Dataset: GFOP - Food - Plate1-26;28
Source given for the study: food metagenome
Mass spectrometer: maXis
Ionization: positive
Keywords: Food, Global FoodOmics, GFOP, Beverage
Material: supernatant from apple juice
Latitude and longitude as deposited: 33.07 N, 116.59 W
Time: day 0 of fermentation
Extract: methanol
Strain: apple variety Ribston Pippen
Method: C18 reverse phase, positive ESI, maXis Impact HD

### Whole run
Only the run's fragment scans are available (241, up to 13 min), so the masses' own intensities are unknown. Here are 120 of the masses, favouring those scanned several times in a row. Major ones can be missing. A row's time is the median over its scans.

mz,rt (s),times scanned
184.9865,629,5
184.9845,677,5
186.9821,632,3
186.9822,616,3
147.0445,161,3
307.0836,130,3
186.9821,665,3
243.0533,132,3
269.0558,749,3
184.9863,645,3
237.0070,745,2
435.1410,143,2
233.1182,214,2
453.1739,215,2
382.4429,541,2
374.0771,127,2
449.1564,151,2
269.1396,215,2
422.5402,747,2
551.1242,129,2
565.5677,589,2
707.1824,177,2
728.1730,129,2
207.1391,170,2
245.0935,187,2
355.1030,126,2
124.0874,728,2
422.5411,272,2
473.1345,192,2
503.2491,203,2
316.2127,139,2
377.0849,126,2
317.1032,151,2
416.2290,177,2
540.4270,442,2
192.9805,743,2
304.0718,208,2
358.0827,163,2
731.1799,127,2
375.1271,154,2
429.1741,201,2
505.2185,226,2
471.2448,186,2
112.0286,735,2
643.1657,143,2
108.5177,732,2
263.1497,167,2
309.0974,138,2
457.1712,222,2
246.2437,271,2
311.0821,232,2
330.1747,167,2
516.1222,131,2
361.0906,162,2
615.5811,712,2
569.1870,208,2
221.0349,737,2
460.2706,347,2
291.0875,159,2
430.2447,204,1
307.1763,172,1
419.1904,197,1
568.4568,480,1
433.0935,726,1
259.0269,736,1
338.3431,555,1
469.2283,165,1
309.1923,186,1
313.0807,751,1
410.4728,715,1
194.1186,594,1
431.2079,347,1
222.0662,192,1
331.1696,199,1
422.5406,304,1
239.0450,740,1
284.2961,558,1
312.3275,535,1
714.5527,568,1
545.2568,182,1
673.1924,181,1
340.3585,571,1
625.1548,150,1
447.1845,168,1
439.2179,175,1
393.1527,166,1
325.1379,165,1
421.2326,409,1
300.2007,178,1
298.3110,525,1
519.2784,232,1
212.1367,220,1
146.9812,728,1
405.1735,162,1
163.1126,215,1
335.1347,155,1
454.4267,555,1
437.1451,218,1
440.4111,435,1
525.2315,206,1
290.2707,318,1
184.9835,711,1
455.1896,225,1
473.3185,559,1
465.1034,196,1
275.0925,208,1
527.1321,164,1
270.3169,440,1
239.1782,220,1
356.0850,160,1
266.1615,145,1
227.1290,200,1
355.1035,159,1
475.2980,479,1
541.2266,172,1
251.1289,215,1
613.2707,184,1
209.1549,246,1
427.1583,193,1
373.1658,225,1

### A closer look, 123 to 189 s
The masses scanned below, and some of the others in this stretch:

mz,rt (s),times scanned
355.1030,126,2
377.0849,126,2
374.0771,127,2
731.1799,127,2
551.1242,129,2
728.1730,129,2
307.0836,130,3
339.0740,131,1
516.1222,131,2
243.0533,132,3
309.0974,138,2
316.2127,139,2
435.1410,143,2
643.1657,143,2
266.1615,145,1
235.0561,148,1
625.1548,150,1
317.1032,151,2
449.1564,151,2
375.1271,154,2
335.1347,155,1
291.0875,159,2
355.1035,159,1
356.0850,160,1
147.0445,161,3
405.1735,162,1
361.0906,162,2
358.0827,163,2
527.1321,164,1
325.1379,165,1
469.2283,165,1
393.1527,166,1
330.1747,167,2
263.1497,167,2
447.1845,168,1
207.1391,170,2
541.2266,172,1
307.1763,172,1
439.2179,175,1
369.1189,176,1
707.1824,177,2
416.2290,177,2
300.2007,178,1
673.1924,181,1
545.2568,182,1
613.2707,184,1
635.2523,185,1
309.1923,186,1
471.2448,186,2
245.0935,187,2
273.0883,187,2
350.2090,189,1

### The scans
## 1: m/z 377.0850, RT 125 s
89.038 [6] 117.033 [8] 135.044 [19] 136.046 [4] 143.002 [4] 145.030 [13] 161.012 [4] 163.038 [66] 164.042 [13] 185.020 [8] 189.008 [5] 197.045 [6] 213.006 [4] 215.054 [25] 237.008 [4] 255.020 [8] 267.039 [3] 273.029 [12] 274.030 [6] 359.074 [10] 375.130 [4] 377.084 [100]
Level 3: C16H18O9 | [M+Na]+ | Chlorogenic Acid or isomer | O=C(C=Cc1ccc(O)c(O)c1)OC1CC(O)(C(=O)O)CC(O)C1O Ambiguous: Cryptochlorogenic acid (O=C(C=Cc1ccc(O)c(O)c1)OC1C(O)CC(O)(C(=O)O)CC1O) fits too. Class: Organooxygen compounds.
Annotated peaks:
- 377.084 C16H18NaO9+ (precursor)
- 215.054 C7H12NaO6+
- 197.045 C9H9O5+
- 185.020 C9H6NaO3+
- 163.038 C9H7O3+
- 145.030 C9H5O2+
- 135.044 C8H7O2+
- 117.033 C8H5O+

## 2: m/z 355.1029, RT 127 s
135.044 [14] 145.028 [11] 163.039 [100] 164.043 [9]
Comes out with scan 1, and the two masses fit one molecule, C16H18O9, as [M+Na]+ there and [M+H]+ here. Neutral formula C16H18O9 ([M+H]+); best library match Chlorogenic Acid, SMILES O=C(C=Cc1ccc(O)c(O)c1)OC1CC(O)(C(=O)O)CC(O)C1O. Could also be Cryptochlorogenic acid (O=C(C=Cc1ccc(O)c(O)c1)OC1C(O)CC(O)(C(=O)O)CC1O). Compound class: Organooxygen compounds.
Annotated peaks:
- 163.039 C9H7O3+
- 145.028 C9H5O2+
- 135.044 C8H7O2+

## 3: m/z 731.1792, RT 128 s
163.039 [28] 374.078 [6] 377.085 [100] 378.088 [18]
Comes out with scan 2, and together they fit one molecule, C16H18O9, as [M+H]+ there and [2M+Na]+ here. The ion is then C32H36NaO18+.
Annotated peaks:
- 163.039 C9H7O3+

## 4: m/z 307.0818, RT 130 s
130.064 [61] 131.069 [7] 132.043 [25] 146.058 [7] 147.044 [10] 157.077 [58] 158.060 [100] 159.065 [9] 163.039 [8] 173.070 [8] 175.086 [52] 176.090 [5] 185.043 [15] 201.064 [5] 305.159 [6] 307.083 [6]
Best ion formula, uncertain: C15H15O7+. A better scan would help confirm this. Much of the strong signal is not assigned to this ion.

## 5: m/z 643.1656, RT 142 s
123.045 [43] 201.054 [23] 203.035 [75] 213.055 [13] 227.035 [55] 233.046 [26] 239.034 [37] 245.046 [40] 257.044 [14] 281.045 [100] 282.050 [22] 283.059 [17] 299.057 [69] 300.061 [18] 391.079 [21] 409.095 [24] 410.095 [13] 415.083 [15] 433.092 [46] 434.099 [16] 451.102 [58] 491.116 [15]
Ranked ion formulas (unconfirmed): C29H32NaO15+ 0.25.

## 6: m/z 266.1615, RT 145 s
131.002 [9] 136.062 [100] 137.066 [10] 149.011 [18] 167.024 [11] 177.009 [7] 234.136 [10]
Mass differences fit CH4O to 234.136. Ranked ion formulas (unconfirmed): C11H24NO6+ 0.09.

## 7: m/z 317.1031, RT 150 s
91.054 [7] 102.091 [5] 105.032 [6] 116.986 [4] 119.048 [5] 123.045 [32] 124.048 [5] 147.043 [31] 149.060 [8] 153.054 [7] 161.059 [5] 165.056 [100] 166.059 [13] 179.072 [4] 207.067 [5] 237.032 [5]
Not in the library, but it fragments like 3`,4,4`,5,7-Pentahydroxyflavan (Oc1cc(O)c2c(c1)OC(c1ccc(O)c(O)c1)CC2O) offset by +26.0157 = +C2H2. Likely C17H16O6, observed as [M+H]+. The scaffold is a hypothesis.
Annotated peaks:
- 207.067 C11H11O4+
- 165.056 C9H9O3+
- 161.059 C10H9O2+
- 153.054 C8H9O3+
- 149.060 C9H9O2+
- 147.043 C9H7O2+
- 123.045 C7H7O2+
- 91.054 C7H7+

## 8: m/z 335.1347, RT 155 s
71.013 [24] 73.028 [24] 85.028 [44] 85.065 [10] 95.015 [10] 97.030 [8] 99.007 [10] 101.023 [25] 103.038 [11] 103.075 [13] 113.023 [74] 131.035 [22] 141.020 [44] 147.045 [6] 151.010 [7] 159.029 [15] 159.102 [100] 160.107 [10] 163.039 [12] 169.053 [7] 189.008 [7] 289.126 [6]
Ion formula C14H23O9+; adduct and structure open. (p = 1.00).
Annotated peaks:
- 163.039 C9H7O3+
- 159.102 C8H15O3+
- 159.029 C6H7O5+
- 147.045 C9H7O2+
- 141.020 C6H5O4+
- 131.035 C5H7O4+
- 113.023 C5H5O3+
- 103.075 C5H11O2+
- 103.038 C4H7O3+
- 101.023 C4H5O3+
- 99.007 C4H3O3+
- 97.030 C5H5O2+
- 85.065 C5H9O+
- 85.028 C4H5O2+
- 73.028 C3H5O2+
- 71.013 C3H3O2+

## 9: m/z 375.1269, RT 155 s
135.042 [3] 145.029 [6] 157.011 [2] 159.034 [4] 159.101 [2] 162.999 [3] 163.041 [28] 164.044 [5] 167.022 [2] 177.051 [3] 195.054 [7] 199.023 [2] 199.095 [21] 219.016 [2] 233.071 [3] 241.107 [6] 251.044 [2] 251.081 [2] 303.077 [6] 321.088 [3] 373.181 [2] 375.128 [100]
Likely formula C14H24O10 ([M+Na]+, ion C14H24NaO10+). (p = 0.95).
Annotated peaks:
- 375.128 C14H24NaO10+ (precursor)
- 219.016 C7H7O8+
- 199.095 C8H16NaO4+
- 163.041 C9H7O3+
- 159.101 C8H15O3+
- 157.011 C4H6NaO5+
- 145.029 C9H5O2+
- 135.042 C6H8NaO2+

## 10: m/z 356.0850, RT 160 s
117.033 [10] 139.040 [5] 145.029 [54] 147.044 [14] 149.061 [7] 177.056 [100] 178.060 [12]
Unassigned.

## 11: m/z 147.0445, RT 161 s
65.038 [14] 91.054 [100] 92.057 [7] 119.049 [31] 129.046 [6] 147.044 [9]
Ion formula C9H7O2+; adduct and structure open. (p = 1.00).
Annotated peaks:
- 147.044 C9H7O2+ (precursor)
- 119.049 C8H7O+ loss of CO
- 91.054 C7H7+ loss of C2O2
- 65.038 C5H5+ loss of C4H2O2

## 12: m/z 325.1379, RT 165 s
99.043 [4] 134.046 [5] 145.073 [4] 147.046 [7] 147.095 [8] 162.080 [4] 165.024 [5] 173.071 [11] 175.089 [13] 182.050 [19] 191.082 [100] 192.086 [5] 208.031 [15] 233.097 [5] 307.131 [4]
Tentatively Quinoxalinedione + 2Methyl +, Cc1cc2[nH]c(=O)c(=O)n(CC(O)C(O)C(O)CO)c2cc1C (C15H20N2O6, [M+H]+). A better scan would help confirm this. (p = 0.67).
Structure candidates for C15H20N2O6 [M+H]+, most likely first:
- Quinoxalinedione + 2Methyl +, Cc1cc2[nH]c(=O)c(=O)n(CC(O)C(O)C(O)CO)c2cc1C (0.67)
- Cc1cc2[nH]c(=O)c(=O)[nH]c2c(CC(O)C(O)C(O)CO)c1C (0.04)
- not listed (0.29)
Annotated peaks:
- 307.131 C15H19N2O5+ loss of H2O
- 191.082 C10H11N2O2+
- 173.071 C10H9N2O+
- 134.046 C4H8NO4+
- 99.043 C5H7O2+

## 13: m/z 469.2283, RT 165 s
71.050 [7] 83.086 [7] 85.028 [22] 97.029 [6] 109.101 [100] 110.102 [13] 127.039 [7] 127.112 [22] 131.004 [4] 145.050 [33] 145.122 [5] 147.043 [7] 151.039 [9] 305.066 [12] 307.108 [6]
Ion formula C20H37O12+; adduct and structure open. (p = 0.91). Likely class: Fatty Acyls.
Annotated peaks:
- 151.039 C8H7O3+
- 147.043 C9H7O2+
- 145.122 C8H17O2+
- 145.050 C6H9O4+
- 127.112 C8H15O+
- 127.039 C6H7O3+
- 109.101 C8H13+
- 97.029 C5H5O2+
- 85.028 C4H5O2+
- 83.086 C6H11+
- 71.050 C4H7O+

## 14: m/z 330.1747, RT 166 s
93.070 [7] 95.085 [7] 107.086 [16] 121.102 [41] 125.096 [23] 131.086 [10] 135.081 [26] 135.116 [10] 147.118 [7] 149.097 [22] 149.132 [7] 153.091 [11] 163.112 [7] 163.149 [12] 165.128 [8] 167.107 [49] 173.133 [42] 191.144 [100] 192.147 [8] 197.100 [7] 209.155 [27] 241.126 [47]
Ion formula C16H28NO4S+; adduct and structure open. (p = 1.00).
Annotated peaks:
- 241.126 C13H21O2S+ loss of C3H7NO2
- 209.155 C13H21O2+
- 197.100 C11H17OS+
- 191.144 C13H19O+
- 173.133 C13H17+
- 167.107 C10H15O2+
- 165.128 C11H17O+
- 163.149 C12H19+
- 163.112 C11H15O+
- 153.091 C9H13O2+
- 149.132 C11H17+
- 149.097 C10H13O+
- 147.118 C11H15+
- 135.116 C10H15+
- 135.081 C9H11O+
- 131.086 C10H11+
- 125.096 C8H13O+
- 121.102 C9H13+
- 107.086 C8H11+
- 95.085 C7H11+
- 93.070 C7H9+

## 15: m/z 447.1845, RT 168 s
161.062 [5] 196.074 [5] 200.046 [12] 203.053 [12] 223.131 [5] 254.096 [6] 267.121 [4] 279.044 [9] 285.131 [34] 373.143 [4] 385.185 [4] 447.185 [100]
Likely formula C18H32O11 ([M+Na]+, ion C18H32NaO11+). (p = 0.88).
Annotated peaks:
- 447.185 C18H32NaO11+ (precursor)
- 385.185 C17H30NaO8+ loss of CH2O3
- 285.131 C12H22NaO6+
- 267.121 C12H20NaO5+
- 223.131 C11H20NaO3+
- 203.053 C6H12NaO6+

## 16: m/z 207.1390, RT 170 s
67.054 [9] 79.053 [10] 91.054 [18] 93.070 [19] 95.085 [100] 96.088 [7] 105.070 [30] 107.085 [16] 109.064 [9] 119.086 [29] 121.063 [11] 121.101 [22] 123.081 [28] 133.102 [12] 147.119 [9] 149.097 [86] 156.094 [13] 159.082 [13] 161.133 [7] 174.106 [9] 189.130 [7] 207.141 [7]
Ion formula C13H19O2+; adduct and structure open. (p = 1.00).
Annotated peaks:
- 207.141 C13H19O2+ (precursor)
- 161.133 C12H17+ loss of CH2O2
- 159.082 C11H11O+
- 149.097 C10H13O+ loss of C3H6O
- 133.102 C10H13+ loss of C3H6O2
- 123.081 C8H11O+ loss of C5H8O
- 121.101 C9H13+ loss of C4H6O2
- 119.086 C9H11+ loss of C4H8O2
- 109.064 C7H9O+ loss of C6H10O
- 107.085 C8H11+
- 105.070 C8H9+
- 95.085 C7H11+
- 93.070 C7H9+
- 91.054 C7H7+
- 79.053 C6H7+
- 67.054 C5H7+

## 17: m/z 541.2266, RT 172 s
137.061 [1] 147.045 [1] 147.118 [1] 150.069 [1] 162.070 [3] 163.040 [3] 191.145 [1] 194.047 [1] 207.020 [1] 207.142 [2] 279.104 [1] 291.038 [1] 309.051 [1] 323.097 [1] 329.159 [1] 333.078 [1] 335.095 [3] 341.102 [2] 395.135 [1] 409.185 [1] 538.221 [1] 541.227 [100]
Likely formula C24H38O12 ([M+Na]+, ion C24H38NaO12+). A better scan would help confirm this. (p = 0.72).
Structure candidates for C24H38O12 [M+Na]+, most likely first:
- CC(=O)C=CC12OC1(C)CC(OC1OC(COC3OCC(O)(CO)C3O)C(O)C(O)C1O)CC2(C)C (0.15)
- not listed (0.85)
Annotated peaks:
- 541.227 C24H38NaO12+ (precursor)
- 409.185 C19H30NaO8+
- 395.135 C17H24NaO9+
- 333.078 C11H18NaO10+
- 191.145 C13H19O+
- 163.040 C9H7O3+
- 147.118 C11H15+
- 147.045 C9H7O2+
- 137.061 C8H9O2+

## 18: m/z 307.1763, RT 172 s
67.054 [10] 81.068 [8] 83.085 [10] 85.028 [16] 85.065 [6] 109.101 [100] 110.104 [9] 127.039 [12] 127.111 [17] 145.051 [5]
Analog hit: 2-(hydroxymethyl)-6-[4-(hydroxymethyl)-1-propan-2-ylcyclohex-3-en-1-yl]oxyoxane-3,4,5-triol | CC(C)C1(OC2OC(CO)C(O)C(O)C2O)CC=C(CO)CC1 | [M+H]+ | delta -26.0157 | -C2H2. So [M+H]+ of C14H26O7. The link is tentative.
Annotated peaks:
- 145.051 C6H9O4+
- 127.111 C8H15O+
- 127.039 C6H7O3+
- 109.101 C8H13+
- 85.028 C4H5O2+
- 83.085 C6H11+
- 67.054 C5H7+

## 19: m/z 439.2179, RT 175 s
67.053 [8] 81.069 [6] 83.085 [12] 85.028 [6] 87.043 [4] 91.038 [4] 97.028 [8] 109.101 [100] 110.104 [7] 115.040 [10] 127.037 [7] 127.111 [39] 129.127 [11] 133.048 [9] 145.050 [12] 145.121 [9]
Likely formula C19H34O11 ([M+H]+, ion C19H35O11+). (p = 0.73). Likely class: Fatty Acyls.
Annotated peaks:
- 145.050 C6H9O4+
- 129.127 C8H17O+
- 127.111 C8H15O+
- 115.040 C5H7O3+
- 109.101 C8H13+
- 97.028 C5H5O2+
- 91.038 C3H7O3+
- 87.043 C4H7O2+
- 85.028 C4H5O2+
- 83.085 C6H11+
- 81.069 C6H9+
- 67.053 C5H7+

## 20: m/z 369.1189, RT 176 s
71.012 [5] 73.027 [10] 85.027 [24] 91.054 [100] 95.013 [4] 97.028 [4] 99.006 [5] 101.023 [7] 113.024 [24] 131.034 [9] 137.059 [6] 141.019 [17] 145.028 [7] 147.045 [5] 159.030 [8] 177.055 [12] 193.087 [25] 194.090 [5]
Ion formula C17H21O9+; adduct and structure open. (p = 0.98). Likely class: Organooxygen compounds.
Annotated peaks:
- 193.087 C11H13O3+
- 177.055 C10H9O3+
- 159.030 C6H7O5+
- 147.045 C9H7O2+
- 145.028 C9H5O2+
- 141.019 C6H5O4+
- 137.059 C8H9O2+
- 131.034 C5H7O4+
- 113.024 C5H5O3+
- 101.023 C4H5O3+
- 97.028 C5H5O2+
- 95.013 C5H3O2+
- 91.054 C7H7+
- 71.012 C3H3O2+

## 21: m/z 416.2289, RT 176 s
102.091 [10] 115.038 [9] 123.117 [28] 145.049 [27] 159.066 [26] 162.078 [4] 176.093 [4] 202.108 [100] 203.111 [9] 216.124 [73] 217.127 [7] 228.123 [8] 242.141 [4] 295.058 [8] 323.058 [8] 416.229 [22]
Likely formula C20H33NO8 ([M+H]+, ion C20H34NO8+). (p = 0.92).
Structure candidates for C20H33NO8 [M+H]+, most likely first:
- COC(=O)CCC(=O)OC1CC(C)(C)N(CCOC(=O)CCC(=O)O)C(C)(C)C1 (in silico) (0.21)
- not listed (0.79)
Annotated peaks:
- 416.229 C20H34NO8+ (precursor)
- 242.141 C12H20NO4+
- 228.123 C11H18NO4+
- 216.124 C10H18NO4+
- 202.108 C9H16NO4+
- 176.093 C7H14NO4+
- 159.066 C7H11O4+
- 145.049 C6H9O4+
- 123.117 C9H15+
- 115.038 C5H7O3+
- 102.091 C5H12NO+

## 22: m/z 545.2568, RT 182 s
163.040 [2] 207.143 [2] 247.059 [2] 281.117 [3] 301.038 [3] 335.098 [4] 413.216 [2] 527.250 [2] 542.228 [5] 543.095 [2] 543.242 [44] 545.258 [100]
Best ion formula, uncertain: C24H42NaO12+.

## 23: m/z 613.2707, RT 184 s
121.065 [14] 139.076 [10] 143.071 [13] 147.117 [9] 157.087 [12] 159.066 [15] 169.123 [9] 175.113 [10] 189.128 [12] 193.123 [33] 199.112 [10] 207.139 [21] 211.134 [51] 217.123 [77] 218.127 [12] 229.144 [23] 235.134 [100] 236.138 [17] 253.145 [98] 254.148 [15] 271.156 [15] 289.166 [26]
Ion formula C26H45O16+; adduct and structure open. (p = 0.97). Likely class: Fatty Acyls.
Annotated peaks:
- 289.166 C14H25O6+
- 271.156 C14H23O5+
- 253.145 C14H21O4+
- 235.134 C14H19O3+
- 229.144 C12H21O4+
- 217.123 C14H17O2+
- 211.134 C12H19O3+
- 207.139 C13H19O2+
- 199.112 C14H15O+
- 193.123 C12H17O2+
- 189.128 C13H17O+
- 175.113 C12H15O+
- 169.123 C10H17O2+
- 159.066 C7H11O4+
- 157.087 C8H13O3+
- 147.117 C11H15+
- 143.071 C7H11O3+
- 139.076 C8H11O2+
- 121.065 C8H9O+

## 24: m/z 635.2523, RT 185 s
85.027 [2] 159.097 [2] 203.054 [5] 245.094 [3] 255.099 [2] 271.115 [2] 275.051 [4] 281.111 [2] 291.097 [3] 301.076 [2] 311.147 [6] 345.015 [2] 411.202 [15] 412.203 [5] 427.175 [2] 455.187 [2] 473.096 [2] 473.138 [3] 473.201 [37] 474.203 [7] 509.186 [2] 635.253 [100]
Likely formula C26H44O16 ([M+Na]+, ion C26H44NaO16+). A better scan would help confirm this. (p = 0.88).
Structure candidates for C26H44O16 [M+Na]+, most likely first:
- CC(CC=CCC(C)C(CC(=O)O)OC1OC(CO)C(O)C(O)C1O)C(CC(=O)O)OC1OC(CO)C(O)C(O)C1O (0.11)
- not listed (0.89)
Annotated peaks:
- 635.253 C26H44NaO16+ (precursor)
- 473.201 C20H34NaO11+
- 455.187 C20H32NaO10+
- 311.147 C14H24NaO6+
- 301.076 C9H17O11+
- 271.115 C11H20NaO6+

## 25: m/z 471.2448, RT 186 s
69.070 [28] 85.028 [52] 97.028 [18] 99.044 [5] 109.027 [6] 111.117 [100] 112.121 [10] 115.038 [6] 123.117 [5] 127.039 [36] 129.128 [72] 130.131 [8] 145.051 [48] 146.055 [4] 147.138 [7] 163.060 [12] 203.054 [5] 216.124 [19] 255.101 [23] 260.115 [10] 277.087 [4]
C20H38O12, [M+H]+: CC(C)CCC(O)CCOC1OC(CO)C(O)C(O)C1OC1OC(CO)C(O)C(O)C1O or an isomer (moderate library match). Belongs to Fatty Acyls.
Annotated peaks:
- 163.060 C6H11O5+
- 147.138 C8H19O2+
- 145.051 C6H9O4+
- 129.128 C8H17O+
- 127.039 C6H7O3+
- 115.038 C5H7O3+
- 111.117 C8H15+
- 99.044 C5H7O2+
- 97.028 C5H5O2+
- 85.028 C4H5O2+

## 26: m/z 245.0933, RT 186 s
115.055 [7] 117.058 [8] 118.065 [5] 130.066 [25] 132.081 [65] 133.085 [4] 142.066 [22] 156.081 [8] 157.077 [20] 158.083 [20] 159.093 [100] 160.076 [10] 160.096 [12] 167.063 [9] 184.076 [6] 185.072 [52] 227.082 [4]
Ion formula C13H13N2O3+; adduct and structure open. (p = 0.99). Likely class: Indoles and derivatives.
Annotated peaks:
- 227.082 C13H11N2O2+ loss of H2O
- 185.072 C11H9N2O+ loss of C2H4O2
- 184.076 C12H10NO+ loss of CH3NO2
- 160.076 C10H10NO+ loss of C3H3NO2
- 159.093 C10H11N2+ loss of C3H2O3
- 157.077 C10H9N2+ loss of C3H4O3
- 156.081 C11H10N+ loss of C2H3NO3
- 142.066 C10H8N+
- 132.081 C9H10N+
- 130.066 C9H8N+
- 118.065 C8H8N+
- 115.055 C9H7+

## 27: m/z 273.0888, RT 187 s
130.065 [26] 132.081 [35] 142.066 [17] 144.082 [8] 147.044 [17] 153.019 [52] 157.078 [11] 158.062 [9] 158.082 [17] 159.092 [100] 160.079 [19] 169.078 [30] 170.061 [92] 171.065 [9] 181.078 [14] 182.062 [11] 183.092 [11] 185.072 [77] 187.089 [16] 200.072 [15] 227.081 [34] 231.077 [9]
Probably not a sample metabolite as such: calcium adduct ion, CaC10H19NO5+. (p = 0.53)

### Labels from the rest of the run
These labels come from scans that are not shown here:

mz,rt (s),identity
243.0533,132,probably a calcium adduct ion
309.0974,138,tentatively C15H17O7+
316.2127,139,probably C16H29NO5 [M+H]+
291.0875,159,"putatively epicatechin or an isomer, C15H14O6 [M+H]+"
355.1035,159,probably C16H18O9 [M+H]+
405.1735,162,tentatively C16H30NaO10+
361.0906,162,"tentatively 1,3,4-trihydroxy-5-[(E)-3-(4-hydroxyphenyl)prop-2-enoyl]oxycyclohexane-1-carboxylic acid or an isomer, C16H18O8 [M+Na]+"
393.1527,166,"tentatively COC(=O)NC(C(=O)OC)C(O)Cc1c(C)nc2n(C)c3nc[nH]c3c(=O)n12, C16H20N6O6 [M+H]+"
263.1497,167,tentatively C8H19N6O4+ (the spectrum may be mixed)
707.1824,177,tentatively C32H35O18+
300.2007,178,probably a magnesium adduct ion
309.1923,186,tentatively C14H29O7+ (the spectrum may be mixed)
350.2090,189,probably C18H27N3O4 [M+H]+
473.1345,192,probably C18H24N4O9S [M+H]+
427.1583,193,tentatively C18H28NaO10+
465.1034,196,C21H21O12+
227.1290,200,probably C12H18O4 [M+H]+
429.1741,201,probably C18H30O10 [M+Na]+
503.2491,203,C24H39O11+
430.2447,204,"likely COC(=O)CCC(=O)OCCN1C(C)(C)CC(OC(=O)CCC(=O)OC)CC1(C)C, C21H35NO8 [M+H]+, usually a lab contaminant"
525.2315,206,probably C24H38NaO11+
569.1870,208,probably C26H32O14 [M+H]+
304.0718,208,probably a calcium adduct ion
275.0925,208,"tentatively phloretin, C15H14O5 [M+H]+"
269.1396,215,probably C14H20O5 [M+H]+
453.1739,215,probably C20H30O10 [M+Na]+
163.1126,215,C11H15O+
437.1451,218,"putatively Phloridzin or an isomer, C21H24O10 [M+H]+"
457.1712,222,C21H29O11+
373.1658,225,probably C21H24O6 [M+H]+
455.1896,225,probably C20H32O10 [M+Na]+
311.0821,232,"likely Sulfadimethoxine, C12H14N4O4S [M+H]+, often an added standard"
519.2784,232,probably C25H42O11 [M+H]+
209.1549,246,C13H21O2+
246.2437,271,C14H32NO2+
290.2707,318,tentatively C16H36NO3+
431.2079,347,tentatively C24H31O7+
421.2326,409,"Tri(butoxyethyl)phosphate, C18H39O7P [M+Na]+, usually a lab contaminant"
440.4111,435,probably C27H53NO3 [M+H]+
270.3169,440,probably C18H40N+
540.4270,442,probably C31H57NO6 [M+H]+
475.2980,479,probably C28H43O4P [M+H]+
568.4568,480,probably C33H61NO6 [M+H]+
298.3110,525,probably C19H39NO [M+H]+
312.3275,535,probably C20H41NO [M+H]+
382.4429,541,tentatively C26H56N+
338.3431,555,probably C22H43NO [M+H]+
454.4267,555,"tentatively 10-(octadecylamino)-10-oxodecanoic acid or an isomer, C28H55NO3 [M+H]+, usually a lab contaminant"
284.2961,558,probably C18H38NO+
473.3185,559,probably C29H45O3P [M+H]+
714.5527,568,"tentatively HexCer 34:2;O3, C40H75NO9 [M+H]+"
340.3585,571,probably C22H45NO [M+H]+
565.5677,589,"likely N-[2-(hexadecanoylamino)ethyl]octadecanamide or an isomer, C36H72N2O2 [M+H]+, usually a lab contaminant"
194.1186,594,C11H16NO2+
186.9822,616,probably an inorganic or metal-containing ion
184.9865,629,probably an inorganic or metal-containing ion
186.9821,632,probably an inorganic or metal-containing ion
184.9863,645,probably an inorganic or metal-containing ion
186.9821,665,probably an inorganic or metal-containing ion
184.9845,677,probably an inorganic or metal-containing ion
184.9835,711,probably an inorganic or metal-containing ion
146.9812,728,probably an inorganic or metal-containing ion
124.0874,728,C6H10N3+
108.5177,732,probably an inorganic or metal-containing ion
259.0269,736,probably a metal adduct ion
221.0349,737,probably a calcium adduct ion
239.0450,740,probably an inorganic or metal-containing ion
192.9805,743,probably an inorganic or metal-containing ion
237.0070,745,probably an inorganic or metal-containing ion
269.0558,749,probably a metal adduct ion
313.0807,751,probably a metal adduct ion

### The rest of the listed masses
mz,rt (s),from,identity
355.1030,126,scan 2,"putatively Chlorogenic Acid or an isomer, C16H18O9 [M+H]+"
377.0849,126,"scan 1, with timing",probably [M+Na]+ of the molecule that gives 355.1030 (putatively Chlorogenic Acid or an isomer)
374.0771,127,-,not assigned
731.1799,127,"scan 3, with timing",probably [2M+Na]+ of the molecule that gives 355.1030 (putatively Chlorogenic Acid or an isomer)
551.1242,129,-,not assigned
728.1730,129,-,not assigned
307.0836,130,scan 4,tentatively C15H15O7+ (the spectrum may be mixed)
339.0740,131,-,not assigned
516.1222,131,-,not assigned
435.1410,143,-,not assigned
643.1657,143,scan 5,not assigned
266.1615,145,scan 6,not assigned
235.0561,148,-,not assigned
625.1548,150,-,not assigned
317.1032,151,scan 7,probably C17H16O6 [M+H]+
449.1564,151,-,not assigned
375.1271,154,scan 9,probably C14H24O10 [M+Na]+
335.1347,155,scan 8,C14H23O9+
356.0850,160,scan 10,not assigned
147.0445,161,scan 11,C9H7O2+
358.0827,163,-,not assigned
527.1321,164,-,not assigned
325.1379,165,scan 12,"tentatively Quinoxalinedione + 2Methyl +, C15H20N2O6 [M+H]+"
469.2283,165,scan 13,C20H37O12+
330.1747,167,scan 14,C16H28NO4S+
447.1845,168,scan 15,probably C18H32O11 [M+Na]+
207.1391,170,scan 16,C13H19O2+
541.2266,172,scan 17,probably C24H38O12 [M+Na]+
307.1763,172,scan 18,probably C14H26O7 [M+H]+
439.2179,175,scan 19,probably C19H34O11 [M+H]+
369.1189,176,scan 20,C17H21O9+
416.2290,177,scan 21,probably C20H33NO8 [M+H]+
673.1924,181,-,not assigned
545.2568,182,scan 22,tentatively C24H42NaO12+
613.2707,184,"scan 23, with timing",probably [M+H]+ of the molecule that gives 635.2523 (C26H44O16)
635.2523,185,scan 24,probably C26H44O16 [M+Na]+
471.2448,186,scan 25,"tentatively CC(C)CCC(O)CCOC1OC(CO)C(O)C(O)C1OC1OC(CO)C(O)C(O)C1O or an isomer, C20H38O12 [M+H]+"
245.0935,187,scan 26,C13H13N2O3+
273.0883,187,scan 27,probably a calcium adduct ion
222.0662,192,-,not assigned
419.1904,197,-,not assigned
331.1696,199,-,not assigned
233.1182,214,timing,probably [M+H-2H2O]+ of the molecule that gives 269.1396 (C14H20O5)
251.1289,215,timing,probably [M+H-H2O]+ of the molecule that gives 269.1396 (C14H20O5)
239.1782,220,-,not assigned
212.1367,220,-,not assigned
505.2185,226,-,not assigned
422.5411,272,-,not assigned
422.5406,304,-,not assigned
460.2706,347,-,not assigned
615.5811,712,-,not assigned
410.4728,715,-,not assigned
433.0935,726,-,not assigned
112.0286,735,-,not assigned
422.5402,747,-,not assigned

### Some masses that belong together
- At 126 s, 3 masses probably come from one molecule, putatively Chlorogenic Acid or an isomer (C16H18O9): 355.1030 [M+H]+, 377.0849 [M+Na]+ and 731.1799 [2M+Na]+.
- At 185 s, 2 masses probably come from one molecule, C26H44O16: 635.2523 [M+Na]+ and 613.2707 [M+H]+.
- At 215 s, 3 masses probably come from one molecule, C14H20O5: 269.1396 [M+H]+, 251.1289 [M+H-H2O]+ and 233.1182 [M+H-2H2O]+.